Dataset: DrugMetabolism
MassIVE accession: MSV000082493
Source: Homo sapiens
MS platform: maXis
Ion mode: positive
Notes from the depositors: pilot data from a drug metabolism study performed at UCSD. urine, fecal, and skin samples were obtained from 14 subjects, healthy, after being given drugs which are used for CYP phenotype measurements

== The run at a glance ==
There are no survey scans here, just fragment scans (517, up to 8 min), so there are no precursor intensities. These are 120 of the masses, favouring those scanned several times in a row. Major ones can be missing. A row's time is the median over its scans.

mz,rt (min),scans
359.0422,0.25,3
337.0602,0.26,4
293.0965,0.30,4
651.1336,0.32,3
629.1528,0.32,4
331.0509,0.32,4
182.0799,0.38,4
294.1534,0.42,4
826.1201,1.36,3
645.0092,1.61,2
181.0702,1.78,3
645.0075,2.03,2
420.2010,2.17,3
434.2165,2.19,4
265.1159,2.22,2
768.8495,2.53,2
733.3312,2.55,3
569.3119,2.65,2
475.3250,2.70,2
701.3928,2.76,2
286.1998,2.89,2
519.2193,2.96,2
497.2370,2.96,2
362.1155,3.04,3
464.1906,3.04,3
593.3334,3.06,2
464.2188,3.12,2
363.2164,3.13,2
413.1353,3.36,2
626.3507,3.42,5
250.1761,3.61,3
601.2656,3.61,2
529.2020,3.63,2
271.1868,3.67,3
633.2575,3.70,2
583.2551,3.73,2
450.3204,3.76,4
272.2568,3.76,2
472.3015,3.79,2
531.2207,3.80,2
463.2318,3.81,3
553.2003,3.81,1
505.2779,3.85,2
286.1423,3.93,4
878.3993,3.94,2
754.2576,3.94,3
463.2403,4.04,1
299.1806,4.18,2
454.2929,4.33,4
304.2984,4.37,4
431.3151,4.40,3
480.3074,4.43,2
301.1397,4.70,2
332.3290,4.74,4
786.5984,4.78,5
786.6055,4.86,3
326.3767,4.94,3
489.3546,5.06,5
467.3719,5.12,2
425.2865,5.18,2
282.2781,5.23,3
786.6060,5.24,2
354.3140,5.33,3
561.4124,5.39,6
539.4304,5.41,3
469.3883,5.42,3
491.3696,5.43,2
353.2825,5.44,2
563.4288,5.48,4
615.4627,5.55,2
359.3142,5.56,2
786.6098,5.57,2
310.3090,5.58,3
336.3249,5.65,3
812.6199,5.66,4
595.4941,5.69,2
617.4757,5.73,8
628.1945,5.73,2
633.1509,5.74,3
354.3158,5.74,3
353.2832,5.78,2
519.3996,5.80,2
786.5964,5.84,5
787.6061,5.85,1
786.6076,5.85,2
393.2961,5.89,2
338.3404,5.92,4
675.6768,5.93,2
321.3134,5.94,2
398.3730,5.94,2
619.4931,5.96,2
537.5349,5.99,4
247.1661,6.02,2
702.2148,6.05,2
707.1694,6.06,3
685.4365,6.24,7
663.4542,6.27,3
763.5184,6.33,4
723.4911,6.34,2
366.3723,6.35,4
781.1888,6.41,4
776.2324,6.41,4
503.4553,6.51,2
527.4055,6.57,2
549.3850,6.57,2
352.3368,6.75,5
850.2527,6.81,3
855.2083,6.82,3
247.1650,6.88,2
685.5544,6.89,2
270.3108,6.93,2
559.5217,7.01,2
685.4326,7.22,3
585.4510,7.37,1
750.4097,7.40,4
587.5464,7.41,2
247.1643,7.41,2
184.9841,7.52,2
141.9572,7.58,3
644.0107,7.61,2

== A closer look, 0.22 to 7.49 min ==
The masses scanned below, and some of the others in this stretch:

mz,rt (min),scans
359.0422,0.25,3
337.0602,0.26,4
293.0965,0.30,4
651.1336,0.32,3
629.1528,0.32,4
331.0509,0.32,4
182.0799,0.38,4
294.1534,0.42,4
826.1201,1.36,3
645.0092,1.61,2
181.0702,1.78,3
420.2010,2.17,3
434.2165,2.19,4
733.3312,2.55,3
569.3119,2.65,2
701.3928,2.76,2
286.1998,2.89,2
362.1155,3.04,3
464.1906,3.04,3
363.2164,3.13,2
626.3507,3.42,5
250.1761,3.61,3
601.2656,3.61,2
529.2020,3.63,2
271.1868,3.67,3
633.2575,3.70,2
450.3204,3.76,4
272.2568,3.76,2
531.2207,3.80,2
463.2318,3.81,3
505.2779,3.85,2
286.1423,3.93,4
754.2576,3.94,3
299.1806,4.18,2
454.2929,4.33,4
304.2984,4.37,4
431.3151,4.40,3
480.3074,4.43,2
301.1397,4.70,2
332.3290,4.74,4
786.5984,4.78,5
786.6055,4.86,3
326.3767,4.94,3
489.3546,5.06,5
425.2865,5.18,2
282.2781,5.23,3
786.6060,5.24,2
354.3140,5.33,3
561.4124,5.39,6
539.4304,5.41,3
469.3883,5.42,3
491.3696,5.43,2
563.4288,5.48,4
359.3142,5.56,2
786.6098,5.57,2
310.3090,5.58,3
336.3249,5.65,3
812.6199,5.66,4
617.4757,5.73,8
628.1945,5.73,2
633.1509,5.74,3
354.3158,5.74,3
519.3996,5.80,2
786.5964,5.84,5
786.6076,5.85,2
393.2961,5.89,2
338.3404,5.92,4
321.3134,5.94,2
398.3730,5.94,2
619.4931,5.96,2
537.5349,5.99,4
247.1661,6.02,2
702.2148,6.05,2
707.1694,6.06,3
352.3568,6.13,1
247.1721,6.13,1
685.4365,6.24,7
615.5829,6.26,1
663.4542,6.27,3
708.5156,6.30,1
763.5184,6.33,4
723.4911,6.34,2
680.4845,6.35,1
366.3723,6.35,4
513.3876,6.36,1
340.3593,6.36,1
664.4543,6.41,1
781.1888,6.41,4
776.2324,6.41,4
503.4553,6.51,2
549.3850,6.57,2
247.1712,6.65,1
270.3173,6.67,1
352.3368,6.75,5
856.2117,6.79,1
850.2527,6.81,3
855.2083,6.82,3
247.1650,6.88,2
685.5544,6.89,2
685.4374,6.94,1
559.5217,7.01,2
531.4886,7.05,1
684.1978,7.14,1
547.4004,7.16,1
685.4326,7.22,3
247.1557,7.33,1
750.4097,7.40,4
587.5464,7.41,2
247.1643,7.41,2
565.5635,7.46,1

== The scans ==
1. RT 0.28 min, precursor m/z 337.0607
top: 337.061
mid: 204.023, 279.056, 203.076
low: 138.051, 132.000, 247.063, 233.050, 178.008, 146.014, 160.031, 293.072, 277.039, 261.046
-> Tentative composition C10H9N8O6+. A better scan would help confirm this.
Assigned peaks:
- 261.046 C8H5N8O3+
- 277.039 C8H5N8O4+
- 279.056 C8H7N8O4+
- 293.072 C9H9N8O4+
- 337.061 C10H9N8O6+ (precursor)

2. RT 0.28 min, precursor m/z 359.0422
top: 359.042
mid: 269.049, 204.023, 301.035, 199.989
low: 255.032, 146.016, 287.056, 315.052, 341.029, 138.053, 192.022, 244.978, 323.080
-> [2M+Na]+ of C5H4N4O3, probably Uric acid, O=c1[nH]c(=O)c2[nH]c(O)nc2[nH]1. Another ion of the same compound would help confirm this.
Assigned peaks:
- 269.049 C8H6N8NaO2+
- 315.052 C9H8N8NaO4+
- 359.042 C10H8N8NaO6+ (precursor)

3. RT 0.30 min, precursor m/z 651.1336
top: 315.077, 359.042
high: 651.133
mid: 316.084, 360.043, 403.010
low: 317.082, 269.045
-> Formula candidates: C32H27O15+ 0.42. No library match.

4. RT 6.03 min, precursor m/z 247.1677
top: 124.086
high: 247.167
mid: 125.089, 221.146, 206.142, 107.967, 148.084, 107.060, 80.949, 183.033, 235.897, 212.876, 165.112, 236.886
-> Tentative composition C12H19N6+. A better scan would help confirm this.
Assigned peaks:
- 107.060 C6H7N2+
- 124.086 C6H10N3+
- 165.112 C8H13N4+
- 247.167 C12H19N6+ (precursor)

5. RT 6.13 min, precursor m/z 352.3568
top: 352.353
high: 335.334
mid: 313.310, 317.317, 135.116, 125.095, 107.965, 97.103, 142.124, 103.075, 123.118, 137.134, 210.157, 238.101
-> Tentative composition C23H46NO+. Another ion of the same compound would help confirm this.

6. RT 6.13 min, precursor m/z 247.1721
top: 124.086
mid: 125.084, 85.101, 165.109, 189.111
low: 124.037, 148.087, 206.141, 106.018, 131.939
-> Fragments with one fitting formula: 85.101 C6H13+. Formula candidates: C13H27O2S+ 0.20. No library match.

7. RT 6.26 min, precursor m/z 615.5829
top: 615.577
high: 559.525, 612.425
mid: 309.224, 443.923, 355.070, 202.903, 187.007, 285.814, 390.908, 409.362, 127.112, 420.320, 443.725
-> Tentative composition C38H76N2NaO2+. Another ion of the same compound would help confirm this. Much of the strong signal is not assigned to this ion.

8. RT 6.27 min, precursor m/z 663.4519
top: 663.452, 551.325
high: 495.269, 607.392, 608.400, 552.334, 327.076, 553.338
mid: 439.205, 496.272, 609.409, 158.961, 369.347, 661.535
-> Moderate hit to Tris(2,4-di-tert-butylphenyl)phosphate, CC(C)(C)c1ccc(OP(=O)(Oc2ccc(C(C)(C)C)cc2C(C)(C)C)Oc2ccc(C(C)(C)C)cc2C(C)(C)C)c(C(C)(C)C)c1; C42H63O4P as [M+H]+. The formula is firmer than the structure.
Assigned peaks:
- 439.205 C26H32O4P+
- 495.269 C30H40O4P+
- 551.325 C34H48O4P+
- 553.338 C34H50O4P+
- 607.392 C38H56O4P+
- 663.452 C42H64O4P+ (precursor)

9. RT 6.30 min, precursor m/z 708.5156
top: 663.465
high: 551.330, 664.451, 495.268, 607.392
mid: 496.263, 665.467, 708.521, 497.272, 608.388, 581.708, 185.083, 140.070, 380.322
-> Tentative composition C37H75NO9P+. Likely class: Glycerophospholipids. A better scan would help confirm this.
Assigned peaks:
- 140.070 C7H10NO2+
- 495.268 C23H44O9P+
- 496.263 C22H43NO9P+
- 551.330 C27H52O9P+
- 607.392 C31H60O9P+
- 608.388 C30H59NO9P+
- 664.451 C34H67NO9P+
- 708.521 C37H75NO9P+ (precursor)

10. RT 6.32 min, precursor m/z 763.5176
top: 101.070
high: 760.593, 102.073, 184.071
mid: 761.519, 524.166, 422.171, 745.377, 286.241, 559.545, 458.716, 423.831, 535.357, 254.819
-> Tentative composition C44H76O8P+. Another ion of the same compound would help confirm this. Much of the strong signal is not assigned to this ion.

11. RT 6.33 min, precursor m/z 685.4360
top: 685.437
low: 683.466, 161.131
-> Elutes with scan 8, and the two masses fit one molecule, C42H63O4P, as [M+H]+ there and [M+Na]+ here. That would make the ion C42H63NaO4P+.

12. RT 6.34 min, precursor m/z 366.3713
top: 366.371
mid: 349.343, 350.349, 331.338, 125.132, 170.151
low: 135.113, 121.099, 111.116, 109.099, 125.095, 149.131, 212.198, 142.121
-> Probably FA 24:1 amide, C24H47NO, as [M+H]+.
Assigned peaks:
- 109.099 C8H13+
- 111.116 C8H15+
- 121.099 C9H13+
- 125.095 C8H13O+
- 125.132 C9H17+
- 142.121 C8H16NO+
- 149.131 C11H17+
- 212.198 C13H26NO+
- 331.338 C24H43+
- 349.343 C24H45O+
- 366.371 C24H48NO+ (precursor)

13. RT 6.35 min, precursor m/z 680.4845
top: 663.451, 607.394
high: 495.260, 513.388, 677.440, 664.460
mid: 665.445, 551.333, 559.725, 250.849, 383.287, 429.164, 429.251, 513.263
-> Appears at about the same time as scan 8, and the two masses fit one molecule, C42H63O4P, as [M+H]+ there and [M+NH4]+ here. [M+NH4]+ of C42H63O4P, probably Tris(2,4-di-tert-butylphenyl)phosphate, CC(C)(C)c1ccc(OP(=O)(Oc2ccc(C(C)(C)C)cc2C(C)(C)C)Oc2ccc(C(C)(C)C)cc2C(C)(C)C)c(C(C)(C)C)c1. Likely class: Organic phosphoric acids and derivatives. A better scan would help confirm this.
Assigned peaks:
- 429.251 C26H38O3P+
- 495.260 C30H40O4P+
- 607.394 C38H56O4P+
- 663.451 C42H64O4P+
Ranked candidates for C42H63O4P [M+NH4]+:
- Tris(2,4-di-tert-butylphenyl)phosphate, CC(C)(C)c1ccc(OP(=O)(Oc2ccc(C(C)(C)C)cc2C(C)(C)C)Oc2ccc(C(C)(C)C)cc2C(C)(C)C)c(C(C)(C)C)c1 0.72
- none of these 0.28

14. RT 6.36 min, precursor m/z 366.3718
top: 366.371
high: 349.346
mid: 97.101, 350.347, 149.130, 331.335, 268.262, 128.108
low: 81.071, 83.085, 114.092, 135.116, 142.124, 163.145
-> A weak lead: FA 24:1 amide, C24H47NO, [M+H]+.
Assigned peaks:
- 81.071 C6H9+
- 83.085 C6H11+
- 97.101 C7H13+
- 114.092 C6H12NO+
- 128.108 C7H14NO+
- 135.116 C10H15+
- 268.262 C17H34NO+
- 331.335 C24H43+
- 349.346 C24H45O+
- 366.371 C24H48NO+ (precursor)

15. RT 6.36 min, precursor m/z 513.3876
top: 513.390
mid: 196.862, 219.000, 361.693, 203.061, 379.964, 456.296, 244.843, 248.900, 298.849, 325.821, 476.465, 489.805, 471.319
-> Tentative composition C33H53O4+. A better scan would help confirm this.

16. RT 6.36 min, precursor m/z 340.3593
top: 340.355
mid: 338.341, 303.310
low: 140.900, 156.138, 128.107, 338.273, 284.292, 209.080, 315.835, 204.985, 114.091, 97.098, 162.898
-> Tentative composition C22H46NO+. A better scan would help confirm this.

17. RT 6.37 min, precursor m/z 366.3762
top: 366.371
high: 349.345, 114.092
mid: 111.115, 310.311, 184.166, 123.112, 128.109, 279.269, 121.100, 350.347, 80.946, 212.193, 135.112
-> The ion is C24H48NO+. A better scan would help confirm this.

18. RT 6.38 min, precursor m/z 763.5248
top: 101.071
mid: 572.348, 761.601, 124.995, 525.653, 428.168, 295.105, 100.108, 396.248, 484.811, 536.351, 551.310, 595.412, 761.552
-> Tentative composition C42H77NaO8P+. Another ion of the same compound would help confirm this. Much of the strong signal is not assigned to this ion.

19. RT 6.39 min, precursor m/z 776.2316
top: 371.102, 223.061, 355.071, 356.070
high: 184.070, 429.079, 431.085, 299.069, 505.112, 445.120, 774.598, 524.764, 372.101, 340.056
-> Likely siloxane background ion. A better scan would help confirm this.

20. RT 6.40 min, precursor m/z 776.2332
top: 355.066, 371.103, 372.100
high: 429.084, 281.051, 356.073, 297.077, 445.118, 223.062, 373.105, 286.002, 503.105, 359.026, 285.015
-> Likely siloxane background ion. A better scan would help confirm this.

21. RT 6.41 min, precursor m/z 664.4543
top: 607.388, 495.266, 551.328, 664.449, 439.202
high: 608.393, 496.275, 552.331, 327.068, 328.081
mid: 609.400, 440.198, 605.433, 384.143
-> Ion C42H64O4P+, likely [M+H]+ of C42H63O4P; structure open. The selected precursor is its M+1 isotope peak.

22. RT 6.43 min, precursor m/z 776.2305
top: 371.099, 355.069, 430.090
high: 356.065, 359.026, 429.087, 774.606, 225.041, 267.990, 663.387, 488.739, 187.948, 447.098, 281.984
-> Likely siloxane background ion. A better scan would help confirm this.

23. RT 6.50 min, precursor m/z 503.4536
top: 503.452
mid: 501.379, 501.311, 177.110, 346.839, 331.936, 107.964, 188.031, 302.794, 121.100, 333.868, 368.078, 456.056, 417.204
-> The ion is C30H60N2NaO2+. Another ion of the same compound would help confirm this.

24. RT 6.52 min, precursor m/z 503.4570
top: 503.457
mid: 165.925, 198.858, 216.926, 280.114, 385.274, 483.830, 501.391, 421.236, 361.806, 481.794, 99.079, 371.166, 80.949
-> The ion is C30H60N2NaO2+. Another ion of the same compound would help confirm this.

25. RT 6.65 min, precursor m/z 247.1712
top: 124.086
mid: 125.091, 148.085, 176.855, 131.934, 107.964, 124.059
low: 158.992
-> Tentative composition C16H23O2+. A better scan would help confirm this.

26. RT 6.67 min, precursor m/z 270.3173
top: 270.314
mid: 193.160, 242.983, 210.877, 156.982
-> Tentative composition C18H40N+. A better scan would help confirm this.

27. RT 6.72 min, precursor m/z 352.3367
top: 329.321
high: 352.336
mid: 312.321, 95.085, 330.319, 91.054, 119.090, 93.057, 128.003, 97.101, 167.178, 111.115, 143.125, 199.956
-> Fragments with one fitting formula: 111.115 C8H15+, 97.101 C7H13+, 91.054 C7H7+. No confident formula. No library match.

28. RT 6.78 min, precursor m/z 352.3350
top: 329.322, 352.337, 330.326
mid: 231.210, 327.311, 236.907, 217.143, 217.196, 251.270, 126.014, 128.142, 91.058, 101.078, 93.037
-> Fragments with one fitting formula: 128.142 C8H18N+. No confident formula. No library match.

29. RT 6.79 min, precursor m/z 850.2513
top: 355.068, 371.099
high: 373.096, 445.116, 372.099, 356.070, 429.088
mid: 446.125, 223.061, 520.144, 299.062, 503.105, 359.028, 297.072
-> Likely siloxane background ion. A better scan would help confirm this.

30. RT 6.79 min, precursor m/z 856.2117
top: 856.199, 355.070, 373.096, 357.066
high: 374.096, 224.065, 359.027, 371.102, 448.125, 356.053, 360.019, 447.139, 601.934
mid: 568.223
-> Tentative composition C42H40NaO18+. The selected precursor is its M+1 isotope peak.

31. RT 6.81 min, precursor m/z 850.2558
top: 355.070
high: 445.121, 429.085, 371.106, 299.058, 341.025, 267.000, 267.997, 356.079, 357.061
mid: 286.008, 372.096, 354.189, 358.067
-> Likely siloxane background ion. A better scan would help confirm this.

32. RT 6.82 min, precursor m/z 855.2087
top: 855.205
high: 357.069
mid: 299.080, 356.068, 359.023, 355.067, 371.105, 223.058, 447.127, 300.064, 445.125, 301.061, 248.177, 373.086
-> Tentative composition C42H40NaO18+. A better scan would help confirm this.

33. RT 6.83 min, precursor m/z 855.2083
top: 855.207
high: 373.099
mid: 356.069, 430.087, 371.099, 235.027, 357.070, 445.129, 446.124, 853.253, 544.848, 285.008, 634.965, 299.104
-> Tentative composition C42H40NaO18+. A better scan would help confirm this.

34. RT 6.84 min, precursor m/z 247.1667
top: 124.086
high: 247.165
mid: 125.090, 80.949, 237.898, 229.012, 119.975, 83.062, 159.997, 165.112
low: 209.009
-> Tentative composition C12H19N6+. A better scan would help confirm this.
Assigned peaks:
- 124.086 C6H10N3+
- 165.112 C8H13N4+
- 247.165 C12H19N6+ (precursor)

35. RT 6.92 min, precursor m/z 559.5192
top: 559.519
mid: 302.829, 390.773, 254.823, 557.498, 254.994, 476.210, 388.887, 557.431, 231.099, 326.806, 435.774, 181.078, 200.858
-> Tentative composition C34H68N2NaO2+. Another ion of the same compound would help confirm this.

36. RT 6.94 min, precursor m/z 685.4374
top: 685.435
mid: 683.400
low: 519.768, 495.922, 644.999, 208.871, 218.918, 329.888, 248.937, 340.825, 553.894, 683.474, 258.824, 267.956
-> Tentative composition C42H63NaO4P+. Another ion of the same compound would help confirm this.

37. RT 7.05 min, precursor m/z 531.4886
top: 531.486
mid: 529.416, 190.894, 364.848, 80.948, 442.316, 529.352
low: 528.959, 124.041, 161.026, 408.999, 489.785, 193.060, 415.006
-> The ion is C32H64N2NaO2+. Another ion of the same compound would help confirm this.

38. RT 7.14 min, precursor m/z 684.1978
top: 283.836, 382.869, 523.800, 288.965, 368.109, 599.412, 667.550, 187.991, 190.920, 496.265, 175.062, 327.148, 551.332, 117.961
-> Likely siloxane background ion. A better scan would help confirm this.

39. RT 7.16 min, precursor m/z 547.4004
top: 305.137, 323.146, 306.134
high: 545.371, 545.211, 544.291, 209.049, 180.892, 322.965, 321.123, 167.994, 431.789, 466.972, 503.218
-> Tentative composition C33H55O6+. Much of the strong signal is not assigned to this ion.

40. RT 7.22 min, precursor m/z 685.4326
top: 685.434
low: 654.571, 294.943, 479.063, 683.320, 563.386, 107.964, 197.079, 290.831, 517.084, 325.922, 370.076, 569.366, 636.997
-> Tentative composition C42H63NaO4P+. Another ion of the same compound would help confirm this.

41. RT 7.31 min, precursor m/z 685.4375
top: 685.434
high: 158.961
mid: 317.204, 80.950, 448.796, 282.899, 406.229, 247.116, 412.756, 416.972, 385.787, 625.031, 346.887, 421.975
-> Tentative composition C42H63NaO4P+. Another ion of the same compound would help confirm this.

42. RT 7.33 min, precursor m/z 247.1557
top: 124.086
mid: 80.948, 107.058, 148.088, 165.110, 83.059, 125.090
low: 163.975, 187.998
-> Formula candidates: C13H19N4O+ 0.10. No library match.

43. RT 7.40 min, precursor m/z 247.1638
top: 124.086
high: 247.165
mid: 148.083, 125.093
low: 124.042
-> Tentative composition C12H19N6+.
Assigned peaks:
- 124.086 C6H10N3+
- 247.165 C12H19N6+ (precursor)

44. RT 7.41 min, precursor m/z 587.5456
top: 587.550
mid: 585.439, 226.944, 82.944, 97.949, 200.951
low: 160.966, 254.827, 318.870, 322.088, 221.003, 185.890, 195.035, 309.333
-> The ion is C36H72N2NaO2+. Another ion of the same compound would help confirm this.

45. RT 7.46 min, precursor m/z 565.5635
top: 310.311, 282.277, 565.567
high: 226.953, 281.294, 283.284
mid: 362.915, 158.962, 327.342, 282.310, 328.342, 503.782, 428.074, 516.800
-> [M+H]+ of C36H72N2O2; probably N-[2-(hexadecanoylamino)ethyl]octadecanamide, CCCCCCCCCCCCCCCCCC(=O)NCCNC(=O)CCCCCCCCCCCCCCC or a near isomer. Likely class: Fatty Acyls. A better scan would help confirm this.
Assigned peaks:
- 281.294 C18H37N2+
- 282.277 C18H36NO+
- 310.311 C20H40NO+
- 565.567 C36H73N2O2+ (precursor)

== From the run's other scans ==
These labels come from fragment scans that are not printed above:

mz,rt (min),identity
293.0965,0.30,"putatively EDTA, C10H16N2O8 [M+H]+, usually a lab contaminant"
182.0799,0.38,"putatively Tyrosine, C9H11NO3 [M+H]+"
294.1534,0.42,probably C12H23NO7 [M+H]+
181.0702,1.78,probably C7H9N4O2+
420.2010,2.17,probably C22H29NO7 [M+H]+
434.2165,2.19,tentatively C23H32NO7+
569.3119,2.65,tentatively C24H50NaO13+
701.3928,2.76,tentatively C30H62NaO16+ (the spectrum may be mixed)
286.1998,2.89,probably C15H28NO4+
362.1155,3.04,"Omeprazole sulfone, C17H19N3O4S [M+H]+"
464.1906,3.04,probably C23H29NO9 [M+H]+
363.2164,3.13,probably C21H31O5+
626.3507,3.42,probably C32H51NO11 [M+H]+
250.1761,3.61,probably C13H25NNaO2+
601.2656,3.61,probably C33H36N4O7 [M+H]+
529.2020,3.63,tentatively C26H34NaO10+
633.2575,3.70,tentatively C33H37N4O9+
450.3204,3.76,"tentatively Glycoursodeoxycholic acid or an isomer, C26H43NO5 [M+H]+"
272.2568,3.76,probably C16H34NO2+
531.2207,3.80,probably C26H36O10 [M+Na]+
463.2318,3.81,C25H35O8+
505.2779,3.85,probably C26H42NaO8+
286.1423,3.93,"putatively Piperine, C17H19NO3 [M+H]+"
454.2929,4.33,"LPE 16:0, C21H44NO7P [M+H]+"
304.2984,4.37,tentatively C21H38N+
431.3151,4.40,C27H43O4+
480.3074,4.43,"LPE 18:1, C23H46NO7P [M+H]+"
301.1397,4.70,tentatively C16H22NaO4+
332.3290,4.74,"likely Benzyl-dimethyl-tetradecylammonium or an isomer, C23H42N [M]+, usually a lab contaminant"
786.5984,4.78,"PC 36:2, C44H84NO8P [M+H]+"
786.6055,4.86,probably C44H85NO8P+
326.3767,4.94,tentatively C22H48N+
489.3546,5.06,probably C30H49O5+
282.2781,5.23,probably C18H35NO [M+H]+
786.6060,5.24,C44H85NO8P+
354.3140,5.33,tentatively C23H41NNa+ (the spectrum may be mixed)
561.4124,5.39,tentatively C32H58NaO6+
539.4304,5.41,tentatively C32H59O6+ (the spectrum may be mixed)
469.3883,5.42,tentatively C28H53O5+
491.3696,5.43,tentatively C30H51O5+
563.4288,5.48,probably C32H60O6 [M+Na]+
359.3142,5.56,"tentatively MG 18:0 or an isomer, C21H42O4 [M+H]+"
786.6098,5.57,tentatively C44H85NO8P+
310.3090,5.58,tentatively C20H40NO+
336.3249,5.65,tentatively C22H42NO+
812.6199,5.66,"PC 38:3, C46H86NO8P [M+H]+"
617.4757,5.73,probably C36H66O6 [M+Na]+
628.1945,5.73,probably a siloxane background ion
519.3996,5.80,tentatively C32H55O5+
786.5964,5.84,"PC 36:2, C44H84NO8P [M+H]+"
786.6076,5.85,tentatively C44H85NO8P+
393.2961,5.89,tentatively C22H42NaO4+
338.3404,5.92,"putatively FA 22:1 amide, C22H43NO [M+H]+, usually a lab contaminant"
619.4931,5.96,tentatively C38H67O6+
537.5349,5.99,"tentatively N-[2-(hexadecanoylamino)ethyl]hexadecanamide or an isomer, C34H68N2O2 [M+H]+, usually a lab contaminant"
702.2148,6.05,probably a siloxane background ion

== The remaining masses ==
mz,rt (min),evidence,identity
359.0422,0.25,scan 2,"likely Uric acid, C5H4N4O3 [2M+Na]+"
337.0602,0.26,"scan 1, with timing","tentatively C10H9N8O6+, though it may just be [M+2Na-H]+ of the molecule that gives 293.0965 (putatively EDTA), usually a lab contaminant"
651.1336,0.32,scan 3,no label
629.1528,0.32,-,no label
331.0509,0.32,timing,"probably [M+K]+ of the molecule that gives 293.0965 (putatively EDTA), usually a lab contaminant"
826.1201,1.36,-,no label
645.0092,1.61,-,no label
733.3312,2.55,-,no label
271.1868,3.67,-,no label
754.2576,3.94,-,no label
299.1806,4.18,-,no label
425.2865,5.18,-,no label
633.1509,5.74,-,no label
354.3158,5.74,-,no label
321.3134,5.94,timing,"probably [M+H-NH3]+ of the molecule that gives 338.3404 (putatively FA 22:1 amide), usually a lab contaminant"
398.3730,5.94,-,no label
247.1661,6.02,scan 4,tentatively C12H19N6+
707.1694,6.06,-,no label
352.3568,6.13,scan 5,tentatively C23H46NO+
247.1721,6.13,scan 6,no label
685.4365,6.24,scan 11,probably C42H63NaO4P+
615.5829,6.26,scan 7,tentatively C38H76N2NaO2+ (the spectrum may be mixed)
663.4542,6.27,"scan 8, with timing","probably [M+H]+ of the molecule that gives 680.4845 (likely Tris(2,4-di-tert-butylphenyl)phosphate), usually a lab contaminant"
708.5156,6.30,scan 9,tentatively C37H75NO9P+
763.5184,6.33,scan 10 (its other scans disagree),tentatively C44H76O8P+ (the spectrum may be mixed)
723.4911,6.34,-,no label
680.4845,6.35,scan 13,"likely Tris(2,4-di-tert-butylphenyl)phosphate, C42H63O4P [M+NH4]+, usually a lab contaminant"
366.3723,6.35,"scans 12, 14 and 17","likely FA 24:1 amide, C24H47NO [M+H]+, usually a lab contaminant"
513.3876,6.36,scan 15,tentatively C33H53O4+
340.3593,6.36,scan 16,tentatively C22H46NO+
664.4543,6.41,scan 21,perhaps an isotope peak of C42H64O4P+
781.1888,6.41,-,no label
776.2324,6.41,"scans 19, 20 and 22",probably a siloxane background ion
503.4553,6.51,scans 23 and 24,probably C30H60N2NaO2+
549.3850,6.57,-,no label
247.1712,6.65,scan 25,tentatively C16H23O2+
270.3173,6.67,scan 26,tentatively C18H40N+
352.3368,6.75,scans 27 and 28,no label
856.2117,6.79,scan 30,perhaps an isotope peak of C42H40NaO18+
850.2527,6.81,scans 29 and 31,probably a siloxane background ion
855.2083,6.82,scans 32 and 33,tentatively C42H40NaO18+
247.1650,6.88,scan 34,tentatively C12H19N6+
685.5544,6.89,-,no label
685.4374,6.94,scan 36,tentatively C42H63NaO4P+
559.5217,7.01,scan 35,tentatively C34H68N2NaO2+
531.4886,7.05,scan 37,probably C32H64N2NaO2+
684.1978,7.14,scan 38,probably a siloxane background ion
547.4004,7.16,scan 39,tentatively C33H55O6+ (the spectrum may be mixed)
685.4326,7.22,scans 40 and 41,tentatively C42H63NaO4P+
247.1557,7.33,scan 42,no label
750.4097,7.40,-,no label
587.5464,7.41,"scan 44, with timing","probably [M+Na]+ of the molecule that gives 565.5635 (likely N-[2-(hexadecanoylamino)ethyl]octadecanamide or an isomer), usually a lab contaminant"
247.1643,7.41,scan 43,tentatively C12H19N6+
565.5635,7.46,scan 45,"likely N-[2-(hexadecanoylamino)ethyl]octadecanamide or an isomer, C36H72N2O2 [M+H]+, usually a lab contaminant"

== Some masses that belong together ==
- At 0.30 min, 2 masses probably come from one molecule, putatively EDTA (C10H16N2O8), usually a lab contaminant: 293.0965 [M+H]+ and 331.0509 [M+K]+.
- At 5.92 min, 2 masses probably come from one molecule, putatively FA 22:1 amide (C22H43NO), usually a lab contaminant: 338.3404 [M+H]+ and 321.3134 [M+H-NH3]+.
- At 6.35 min, 2 masses probably come from one molecule, likely Tris(2,4-di-tert-butylphenyl)phosphate (C42H63O4P), usually a lab contaminant: 680.4845 [M+NH4]+ and 663.4542 [M+H]+.
- At 7.46 min, 2 masses probably come from one molecule, likely N-[2-(hexadecanoylamino)ethyl]octadecanamide or an isomer (C36H72N2O2), usually a lab contaminant: 565.5635 [M+H]+ and 587.5464 [M+Na]+.